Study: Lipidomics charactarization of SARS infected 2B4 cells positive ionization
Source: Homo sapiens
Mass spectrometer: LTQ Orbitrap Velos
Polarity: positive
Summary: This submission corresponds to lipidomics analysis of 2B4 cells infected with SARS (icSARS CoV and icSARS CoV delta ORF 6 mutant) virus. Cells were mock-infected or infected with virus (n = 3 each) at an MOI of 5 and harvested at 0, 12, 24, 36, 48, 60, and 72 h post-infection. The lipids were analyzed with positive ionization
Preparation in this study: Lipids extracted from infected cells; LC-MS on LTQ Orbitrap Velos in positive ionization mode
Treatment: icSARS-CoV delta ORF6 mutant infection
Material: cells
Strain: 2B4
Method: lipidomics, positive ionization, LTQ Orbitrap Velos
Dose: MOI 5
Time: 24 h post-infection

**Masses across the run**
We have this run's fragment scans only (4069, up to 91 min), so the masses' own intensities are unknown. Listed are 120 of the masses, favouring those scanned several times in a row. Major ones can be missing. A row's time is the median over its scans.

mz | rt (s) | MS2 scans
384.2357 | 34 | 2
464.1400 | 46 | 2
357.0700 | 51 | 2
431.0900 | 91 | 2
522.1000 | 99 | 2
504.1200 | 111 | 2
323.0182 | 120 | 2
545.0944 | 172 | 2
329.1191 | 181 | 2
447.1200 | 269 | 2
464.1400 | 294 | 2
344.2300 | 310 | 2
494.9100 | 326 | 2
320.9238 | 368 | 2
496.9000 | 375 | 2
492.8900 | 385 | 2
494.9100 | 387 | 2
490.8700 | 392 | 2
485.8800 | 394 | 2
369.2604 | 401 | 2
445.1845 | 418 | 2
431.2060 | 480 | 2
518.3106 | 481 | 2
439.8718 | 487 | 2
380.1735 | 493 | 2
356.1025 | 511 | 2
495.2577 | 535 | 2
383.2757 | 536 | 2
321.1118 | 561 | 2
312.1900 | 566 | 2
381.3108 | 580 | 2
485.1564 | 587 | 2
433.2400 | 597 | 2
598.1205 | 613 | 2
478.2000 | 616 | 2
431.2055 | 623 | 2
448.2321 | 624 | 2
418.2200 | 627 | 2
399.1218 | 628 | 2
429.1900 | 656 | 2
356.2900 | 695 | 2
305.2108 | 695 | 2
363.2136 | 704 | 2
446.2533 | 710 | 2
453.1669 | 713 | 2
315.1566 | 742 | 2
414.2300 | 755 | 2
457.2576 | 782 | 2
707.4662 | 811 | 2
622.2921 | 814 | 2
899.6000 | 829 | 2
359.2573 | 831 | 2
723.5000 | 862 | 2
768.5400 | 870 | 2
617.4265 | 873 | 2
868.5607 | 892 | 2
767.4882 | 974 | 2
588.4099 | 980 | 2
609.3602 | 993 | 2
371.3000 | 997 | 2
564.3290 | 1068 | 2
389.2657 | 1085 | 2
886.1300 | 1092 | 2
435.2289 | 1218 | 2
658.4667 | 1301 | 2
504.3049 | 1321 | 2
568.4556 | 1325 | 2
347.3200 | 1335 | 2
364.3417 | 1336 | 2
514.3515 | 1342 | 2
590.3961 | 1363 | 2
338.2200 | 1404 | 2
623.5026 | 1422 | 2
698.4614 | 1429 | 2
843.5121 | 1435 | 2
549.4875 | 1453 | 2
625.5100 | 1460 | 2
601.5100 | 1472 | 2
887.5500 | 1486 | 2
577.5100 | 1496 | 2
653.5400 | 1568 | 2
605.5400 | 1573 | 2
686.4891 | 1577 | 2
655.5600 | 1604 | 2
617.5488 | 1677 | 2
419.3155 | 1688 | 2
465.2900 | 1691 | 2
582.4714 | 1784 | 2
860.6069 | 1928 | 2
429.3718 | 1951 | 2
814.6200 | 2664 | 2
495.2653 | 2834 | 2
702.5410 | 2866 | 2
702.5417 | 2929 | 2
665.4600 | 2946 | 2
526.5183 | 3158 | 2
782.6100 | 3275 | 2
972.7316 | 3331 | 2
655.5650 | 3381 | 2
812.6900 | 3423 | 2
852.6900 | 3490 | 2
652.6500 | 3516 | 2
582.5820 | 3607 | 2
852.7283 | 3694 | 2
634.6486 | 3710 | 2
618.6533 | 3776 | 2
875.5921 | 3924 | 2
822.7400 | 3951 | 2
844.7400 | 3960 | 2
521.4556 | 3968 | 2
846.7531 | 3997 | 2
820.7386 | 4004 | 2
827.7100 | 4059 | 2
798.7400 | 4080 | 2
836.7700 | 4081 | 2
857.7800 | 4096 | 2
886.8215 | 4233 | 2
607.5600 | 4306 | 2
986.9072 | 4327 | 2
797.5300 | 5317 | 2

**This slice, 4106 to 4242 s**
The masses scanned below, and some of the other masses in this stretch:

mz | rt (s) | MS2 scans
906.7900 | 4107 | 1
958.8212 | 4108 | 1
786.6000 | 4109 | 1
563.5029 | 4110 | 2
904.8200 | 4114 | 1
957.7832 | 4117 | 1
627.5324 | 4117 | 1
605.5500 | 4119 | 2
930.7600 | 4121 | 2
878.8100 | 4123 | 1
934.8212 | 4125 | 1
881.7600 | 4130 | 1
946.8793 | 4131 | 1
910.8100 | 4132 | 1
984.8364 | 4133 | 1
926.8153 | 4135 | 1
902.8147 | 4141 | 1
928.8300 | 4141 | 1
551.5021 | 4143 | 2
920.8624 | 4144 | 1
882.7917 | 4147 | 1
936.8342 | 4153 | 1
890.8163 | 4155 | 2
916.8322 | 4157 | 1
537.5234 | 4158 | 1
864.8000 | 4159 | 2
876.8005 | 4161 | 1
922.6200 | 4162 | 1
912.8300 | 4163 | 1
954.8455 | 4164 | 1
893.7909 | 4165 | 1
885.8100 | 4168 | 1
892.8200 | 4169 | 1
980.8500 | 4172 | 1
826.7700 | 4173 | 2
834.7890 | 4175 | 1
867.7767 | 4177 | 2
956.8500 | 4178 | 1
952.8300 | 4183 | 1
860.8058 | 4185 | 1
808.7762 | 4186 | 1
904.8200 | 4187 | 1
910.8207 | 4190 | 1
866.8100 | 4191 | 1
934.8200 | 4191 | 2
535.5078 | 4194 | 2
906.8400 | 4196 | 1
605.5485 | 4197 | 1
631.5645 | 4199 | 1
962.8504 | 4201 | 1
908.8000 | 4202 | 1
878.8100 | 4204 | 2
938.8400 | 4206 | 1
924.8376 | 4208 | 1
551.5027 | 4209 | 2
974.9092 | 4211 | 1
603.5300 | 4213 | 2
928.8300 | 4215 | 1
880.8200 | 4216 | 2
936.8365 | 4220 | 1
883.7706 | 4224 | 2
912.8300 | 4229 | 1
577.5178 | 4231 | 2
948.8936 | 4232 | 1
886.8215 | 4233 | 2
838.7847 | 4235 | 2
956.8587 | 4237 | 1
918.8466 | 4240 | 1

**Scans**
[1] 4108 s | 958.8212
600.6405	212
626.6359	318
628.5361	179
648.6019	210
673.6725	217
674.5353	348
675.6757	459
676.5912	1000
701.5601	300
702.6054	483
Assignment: Ion formula probably C63H108NO5+. This ion alone may not settle the call.

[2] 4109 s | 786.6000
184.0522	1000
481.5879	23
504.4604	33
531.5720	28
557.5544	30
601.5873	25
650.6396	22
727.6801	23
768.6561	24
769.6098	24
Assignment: Ion formula probably C44H85NO8P+. Estimated probability 0.74. Likely class: Glycerophospholipids.

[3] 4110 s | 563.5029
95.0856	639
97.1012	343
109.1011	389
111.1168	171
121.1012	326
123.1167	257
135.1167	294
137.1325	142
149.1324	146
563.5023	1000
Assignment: Ion formula C36H67O4+; adduct and structure open. Estimated probability 0.99. Likely class: Glycerolipids.

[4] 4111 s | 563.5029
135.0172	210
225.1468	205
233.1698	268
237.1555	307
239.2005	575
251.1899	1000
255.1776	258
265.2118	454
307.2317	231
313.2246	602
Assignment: Ion formula C36H67O4+; adduct and structure open. A better scan would help confirm this. Much of the strong signal is not assigned to this ion.

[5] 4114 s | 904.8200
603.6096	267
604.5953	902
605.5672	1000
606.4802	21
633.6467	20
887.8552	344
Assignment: Ion formula probably C57H108NO6+. The selected precursor is its M+2 isotope peak.

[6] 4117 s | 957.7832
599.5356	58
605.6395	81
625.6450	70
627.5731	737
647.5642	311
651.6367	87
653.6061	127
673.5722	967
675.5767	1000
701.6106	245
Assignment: Ion formula probably C61H106NaO6+. A better scan would help confirm this. Estimated probability 0.53.

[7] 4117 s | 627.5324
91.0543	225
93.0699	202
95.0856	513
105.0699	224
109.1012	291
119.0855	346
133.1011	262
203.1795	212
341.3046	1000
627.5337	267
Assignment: Fragment formulas: 341.3046 C21H41O3+, 95.0856 C7H11+. C41H71O4+; most likely C41H72O5 as [M+H-H2O]+. No structure assigned. Estimated probability 0.95. Likely class: Glycerolipids.

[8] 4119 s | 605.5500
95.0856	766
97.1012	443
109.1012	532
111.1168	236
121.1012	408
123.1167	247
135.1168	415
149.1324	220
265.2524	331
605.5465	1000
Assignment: Fragments: 109.1012 C8H13+, 97.1012 C7H13+, 95.0856 C7H11+. Ion formula C39H73O4+; adduct and structure open. Estimated probability 1.00. Likely class: Glycerolipids.

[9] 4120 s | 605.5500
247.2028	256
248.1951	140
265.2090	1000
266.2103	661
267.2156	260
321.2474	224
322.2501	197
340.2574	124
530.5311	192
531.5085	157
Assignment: Ion formula C39H73O4+; adduct and structure open. A better scan would help confirm this.

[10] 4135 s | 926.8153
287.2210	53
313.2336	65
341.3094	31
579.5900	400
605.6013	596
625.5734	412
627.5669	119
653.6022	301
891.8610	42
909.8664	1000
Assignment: Ion formula probably C59H108NO6+.

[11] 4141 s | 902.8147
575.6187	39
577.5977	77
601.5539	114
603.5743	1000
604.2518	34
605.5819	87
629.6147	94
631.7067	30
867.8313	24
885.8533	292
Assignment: Ion formula C57H108NO6+; adduct and structure open. A better scan would help confirm this.

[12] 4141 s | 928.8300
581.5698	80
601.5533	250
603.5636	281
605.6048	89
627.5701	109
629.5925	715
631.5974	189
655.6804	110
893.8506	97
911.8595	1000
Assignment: Ion formula probably C59H110NO6+. A better scan would help confirm this.

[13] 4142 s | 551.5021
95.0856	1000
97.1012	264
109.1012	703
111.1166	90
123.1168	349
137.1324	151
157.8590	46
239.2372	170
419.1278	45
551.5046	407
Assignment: Fragment formulas: 109.1012 C8H13+, 95.0856 C7H11+. Ion formula C35H67O4+; adduct and structure open. Estimated probability 1.00. Likely class: Glycerolipids.

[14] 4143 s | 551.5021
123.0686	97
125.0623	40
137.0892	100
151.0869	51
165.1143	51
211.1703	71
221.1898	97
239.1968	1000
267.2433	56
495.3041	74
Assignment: Ion formula C35H67O4+; adduct and structure open. A better scan would help confirm this.

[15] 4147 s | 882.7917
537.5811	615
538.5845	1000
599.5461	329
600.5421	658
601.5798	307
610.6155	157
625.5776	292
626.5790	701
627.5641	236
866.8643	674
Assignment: Ion formula probably C57H104NO5+. A better scan would help confirm this.

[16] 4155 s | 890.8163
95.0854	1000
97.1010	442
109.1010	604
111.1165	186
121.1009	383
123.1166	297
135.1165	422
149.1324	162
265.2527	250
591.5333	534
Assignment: [M+NH4]+ of TG 53:2, C56H104O6 (rule-based lipid annotation).

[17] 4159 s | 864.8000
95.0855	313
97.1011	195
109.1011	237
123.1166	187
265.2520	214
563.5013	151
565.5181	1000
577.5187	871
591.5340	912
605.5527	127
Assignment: Fragments: 591.5340 C38H71O4+, 565.5181 C36H69O4+. [M+NH4]+ of TG 51:1, C54H102O6 (rule-based lipid annotation).

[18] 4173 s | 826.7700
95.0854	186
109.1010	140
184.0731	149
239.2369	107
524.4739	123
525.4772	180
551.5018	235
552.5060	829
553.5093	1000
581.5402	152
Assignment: Low-mass fragments fit 109.1010 C8H13+, 95.0854 C7H11+.

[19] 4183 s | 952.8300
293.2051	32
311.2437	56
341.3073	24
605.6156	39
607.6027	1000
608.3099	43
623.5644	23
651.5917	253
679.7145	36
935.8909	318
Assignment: C61H110NO6+; most likely C61H106O6 as [M+NH4]+. No structure assigned. Estimated probability 0.96. Likely class: Glycerolipids.

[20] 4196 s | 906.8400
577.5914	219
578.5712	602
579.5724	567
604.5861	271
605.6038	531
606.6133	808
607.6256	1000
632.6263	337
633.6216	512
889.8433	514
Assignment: Ion formula probably C57H110NO6+. The selected precursor is its M+2 isotope peak.

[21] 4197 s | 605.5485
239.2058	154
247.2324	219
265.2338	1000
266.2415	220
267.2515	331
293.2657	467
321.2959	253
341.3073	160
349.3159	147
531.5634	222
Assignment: Ion formula C39H73O4+; adduct and structure open. A better scan would help confirm this. Much of the strong signal is not assigned to this ion.

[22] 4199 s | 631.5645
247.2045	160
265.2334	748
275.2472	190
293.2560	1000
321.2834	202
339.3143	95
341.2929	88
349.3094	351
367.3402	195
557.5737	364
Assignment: Ion formula C41H75O4+; adduct and structure open. A better scan would help confirm this. Much of the strong signal is not assigned to this ion.

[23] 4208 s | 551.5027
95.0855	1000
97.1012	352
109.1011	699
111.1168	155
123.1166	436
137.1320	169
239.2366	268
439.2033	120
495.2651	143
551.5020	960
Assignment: Assigned ions: 109.1011 C8H13+, 95.0855 C7H11+. Ion formula C35H67O4+; adduct and structure open. Estimated probability 1.00. Likely class: Glycerolipids.

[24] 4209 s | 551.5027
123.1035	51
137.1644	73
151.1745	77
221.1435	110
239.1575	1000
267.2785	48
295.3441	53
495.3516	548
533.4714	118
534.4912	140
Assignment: Ion formula C35H67O4+; adduct and structure open. A better scan would help confirm this.

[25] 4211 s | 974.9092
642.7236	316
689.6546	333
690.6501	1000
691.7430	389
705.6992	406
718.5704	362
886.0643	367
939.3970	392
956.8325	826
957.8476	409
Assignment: Ion formula probably C62H120NO6+.

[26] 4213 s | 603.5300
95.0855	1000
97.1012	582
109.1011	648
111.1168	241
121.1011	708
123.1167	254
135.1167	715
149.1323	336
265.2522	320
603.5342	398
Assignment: C39H71O4+; most likely C39H72O5 as [M+H-H2O]+. No structure assigned. Estimated probability 0.96. Likely class: Glycerolipids.

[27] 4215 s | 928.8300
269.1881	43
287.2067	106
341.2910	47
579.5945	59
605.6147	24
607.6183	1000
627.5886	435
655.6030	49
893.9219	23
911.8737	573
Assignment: Ion formula probably C59H110NO6+.

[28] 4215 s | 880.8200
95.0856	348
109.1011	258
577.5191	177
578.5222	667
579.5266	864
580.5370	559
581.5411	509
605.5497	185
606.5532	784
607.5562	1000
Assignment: Ion formula probably C55H108NO6+. The selected precursor is its M+2 isotope peak.

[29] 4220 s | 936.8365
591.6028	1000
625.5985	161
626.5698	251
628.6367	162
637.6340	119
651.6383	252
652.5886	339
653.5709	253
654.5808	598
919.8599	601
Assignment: Ion formula probably C61H110NO5+.

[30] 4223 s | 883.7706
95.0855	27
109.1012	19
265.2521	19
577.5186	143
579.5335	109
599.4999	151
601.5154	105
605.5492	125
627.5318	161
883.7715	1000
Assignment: C55H104NaO6+; most likely C55H104O6 as [M+Na]+. No structure assigned. Estimated probability 0.96. Likely class: Glycerolipids.

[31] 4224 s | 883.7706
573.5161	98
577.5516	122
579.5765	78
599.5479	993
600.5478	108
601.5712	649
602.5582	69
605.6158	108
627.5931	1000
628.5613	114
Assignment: Ion formula C55H104NaO6+; adduct and structure open. A better scan would help confirm this.

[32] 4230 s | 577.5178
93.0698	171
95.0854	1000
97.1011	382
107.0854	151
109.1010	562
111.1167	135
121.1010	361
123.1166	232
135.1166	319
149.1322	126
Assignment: Peaks explained: 109.1010 C8H13+, 97.1011 C7H13+, 95.0854 C7H11+. Ion formula C37H69O4+; adduct and structure open. Estimated probability 1.00. Likely class: Glycerolipids.

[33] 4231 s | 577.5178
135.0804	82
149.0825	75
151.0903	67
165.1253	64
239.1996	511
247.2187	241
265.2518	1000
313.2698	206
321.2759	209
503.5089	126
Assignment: C37H69O4+; most likely C37H70O5 as [M+H-H2O]+. No structure assigned. Estimated probability 0.88. Likely class: Glycerolipids. A better scan would help confirm this.

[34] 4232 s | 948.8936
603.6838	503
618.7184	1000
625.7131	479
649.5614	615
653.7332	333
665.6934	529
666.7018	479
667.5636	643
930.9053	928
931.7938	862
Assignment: Ion formula C60H118NO6+; adduct and structure open.

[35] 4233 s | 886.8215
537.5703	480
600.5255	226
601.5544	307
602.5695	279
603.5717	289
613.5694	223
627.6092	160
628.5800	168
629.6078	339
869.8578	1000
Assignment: Ion formula probably C57H108NO5+. A better scan would help confirm this.

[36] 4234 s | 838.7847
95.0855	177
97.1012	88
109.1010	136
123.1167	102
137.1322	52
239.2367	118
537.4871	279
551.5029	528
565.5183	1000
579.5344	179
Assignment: Fragments: 565.5183 C36H69O4+, 551.5029 C35H67O4+. [M+NH4]+ of TG 49:0, C52H100O6 (rule-based lipid annotation).

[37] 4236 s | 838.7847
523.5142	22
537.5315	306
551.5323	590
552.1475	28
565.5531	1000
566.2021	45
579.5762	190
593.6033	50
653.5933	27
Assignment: Ion formula probably C52H104NO6+.

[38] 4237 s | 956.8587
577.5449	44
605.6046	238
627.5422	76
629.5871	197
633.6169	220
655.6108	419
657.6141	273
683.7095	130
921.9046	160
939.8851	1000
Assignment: Ion formula probably C61H114NO6+. A better scan would help confirm this.

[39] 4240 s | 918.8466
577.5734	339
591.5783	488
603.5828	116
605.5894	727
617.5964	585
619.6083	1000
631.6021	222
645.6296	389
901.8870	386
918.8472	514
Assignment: Ion formula probably C58H112NO6+.

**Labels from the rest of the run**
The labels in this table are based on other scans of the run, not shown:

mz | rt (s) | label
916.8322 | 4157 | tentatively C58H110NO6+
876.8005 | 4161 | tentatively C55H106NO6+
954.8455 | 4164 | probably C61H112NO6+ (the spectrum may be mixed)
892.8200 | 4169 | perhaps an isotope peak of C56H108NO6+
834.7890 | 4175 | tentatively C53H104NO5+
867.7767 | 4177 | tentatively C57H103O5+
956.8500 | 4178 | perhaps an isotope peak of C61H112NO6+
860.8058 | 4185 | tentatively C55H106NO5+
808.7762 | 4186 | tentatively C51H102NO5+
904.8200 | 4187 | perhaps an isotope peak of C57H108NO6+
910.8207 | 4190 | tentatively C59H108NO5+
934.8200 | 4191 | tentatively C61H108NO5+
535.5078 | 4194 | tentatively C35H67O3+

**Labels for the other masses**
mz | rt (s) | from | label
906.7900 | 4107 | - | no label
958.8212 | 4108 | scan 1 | tentatively C63H108NO5+
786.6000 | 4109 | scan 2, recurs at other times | tentatively C44H85NO8P+ (perhaps background, or a peak's tail)
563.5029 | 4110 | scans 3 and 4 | C36H67O4+
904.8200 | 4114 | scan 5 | perhaps an isotope peak of C57H108NO6+
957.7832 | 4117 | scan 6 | tentatively C61H106NaO6+
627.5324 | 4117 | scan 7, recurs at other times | probably C41H72O5 [M+H-H2O]+ (perhaps background, or a peak's tail)
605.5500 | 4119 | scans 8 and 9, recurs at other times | C39H73O4+ (perhaps background, or a peak's tail)
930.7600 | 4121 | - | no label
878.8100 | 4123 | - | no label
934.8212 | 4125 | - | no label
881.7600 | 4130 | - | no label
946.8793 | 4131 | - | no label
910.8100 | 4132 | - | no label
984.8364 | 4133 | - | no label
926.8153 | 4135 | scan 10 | tentatively C59H108NO6+
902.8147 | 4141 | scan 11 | probably C57H108NO6+
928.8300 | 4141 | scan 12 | tentatively C59H110NO6+
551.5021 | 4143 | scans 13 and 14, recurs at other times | C35H67O4+ (perhaps background, or a peak's tail)
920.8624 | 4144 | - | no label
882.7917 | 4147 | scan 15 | tentatively C57H104NO5+
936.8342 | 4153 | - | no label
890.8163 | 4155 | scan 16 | TG 53:2, C56H104O6 [M+NH4]+
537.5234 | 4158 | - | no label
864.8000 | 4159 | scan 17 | TG 51:1, C54H102O6 [M+NH4]+
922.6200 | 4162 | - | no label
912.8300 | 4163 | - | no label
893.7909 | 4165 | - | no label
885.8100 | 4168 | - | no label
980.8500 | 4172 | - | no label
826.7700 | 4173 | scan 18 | no label
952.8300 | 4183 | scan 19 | probably C61H106O6 [M+NH4]+
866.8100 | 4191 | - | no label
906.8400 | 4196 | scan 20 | perhaps an isotope peak of C57H110NO6+
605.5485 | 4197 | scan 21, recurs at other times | probably C39H73O4+ (the spectrum may be mixed) (perhaps background, or a peak's tail)
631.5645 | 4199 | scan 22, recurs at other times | probably C41H75O4+ (the spectrum may be mixed) (perhaps background, or a peak's tail)
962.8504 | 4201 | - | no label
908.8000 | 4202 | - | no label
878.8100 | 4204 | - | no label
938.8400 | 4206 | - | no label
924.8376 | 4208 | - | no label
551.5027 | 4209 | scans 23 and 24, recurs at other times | C35H67O4+ (perhaps background, or a peak's tail)
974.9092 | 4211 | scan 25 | tentatively C62H120NO6+
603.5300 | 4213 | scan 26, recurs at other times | probably C39H72O5 [M+H-H2O]+ (perhaps background, or a peak's tail)
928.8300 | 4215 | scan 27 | tentatively C59H110NO6+
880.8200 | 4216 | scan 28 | perhaps an isotope peak of C55H108NO6+
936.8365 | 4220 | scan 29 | tentatively C61H110NO5+
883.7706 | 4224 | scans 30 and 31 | probably C55H104O6 [M+Na]+
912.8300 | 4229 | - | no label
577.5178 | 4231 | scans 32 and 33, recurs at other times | probably C37H70O5 [M+H-H2O]+ (perhaps background, or a peak's tail)
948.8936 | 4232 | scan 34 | probably C60H118NO6+
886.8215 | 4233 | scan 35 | tentatively C57H108NO5+
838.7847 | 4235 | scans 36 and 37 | TG 49:0, C52H100O6 [M+NH4]+
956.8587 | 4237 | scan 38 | tentatively C61H114NO6+
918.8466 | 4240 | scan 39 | tentatively C58H112NO6+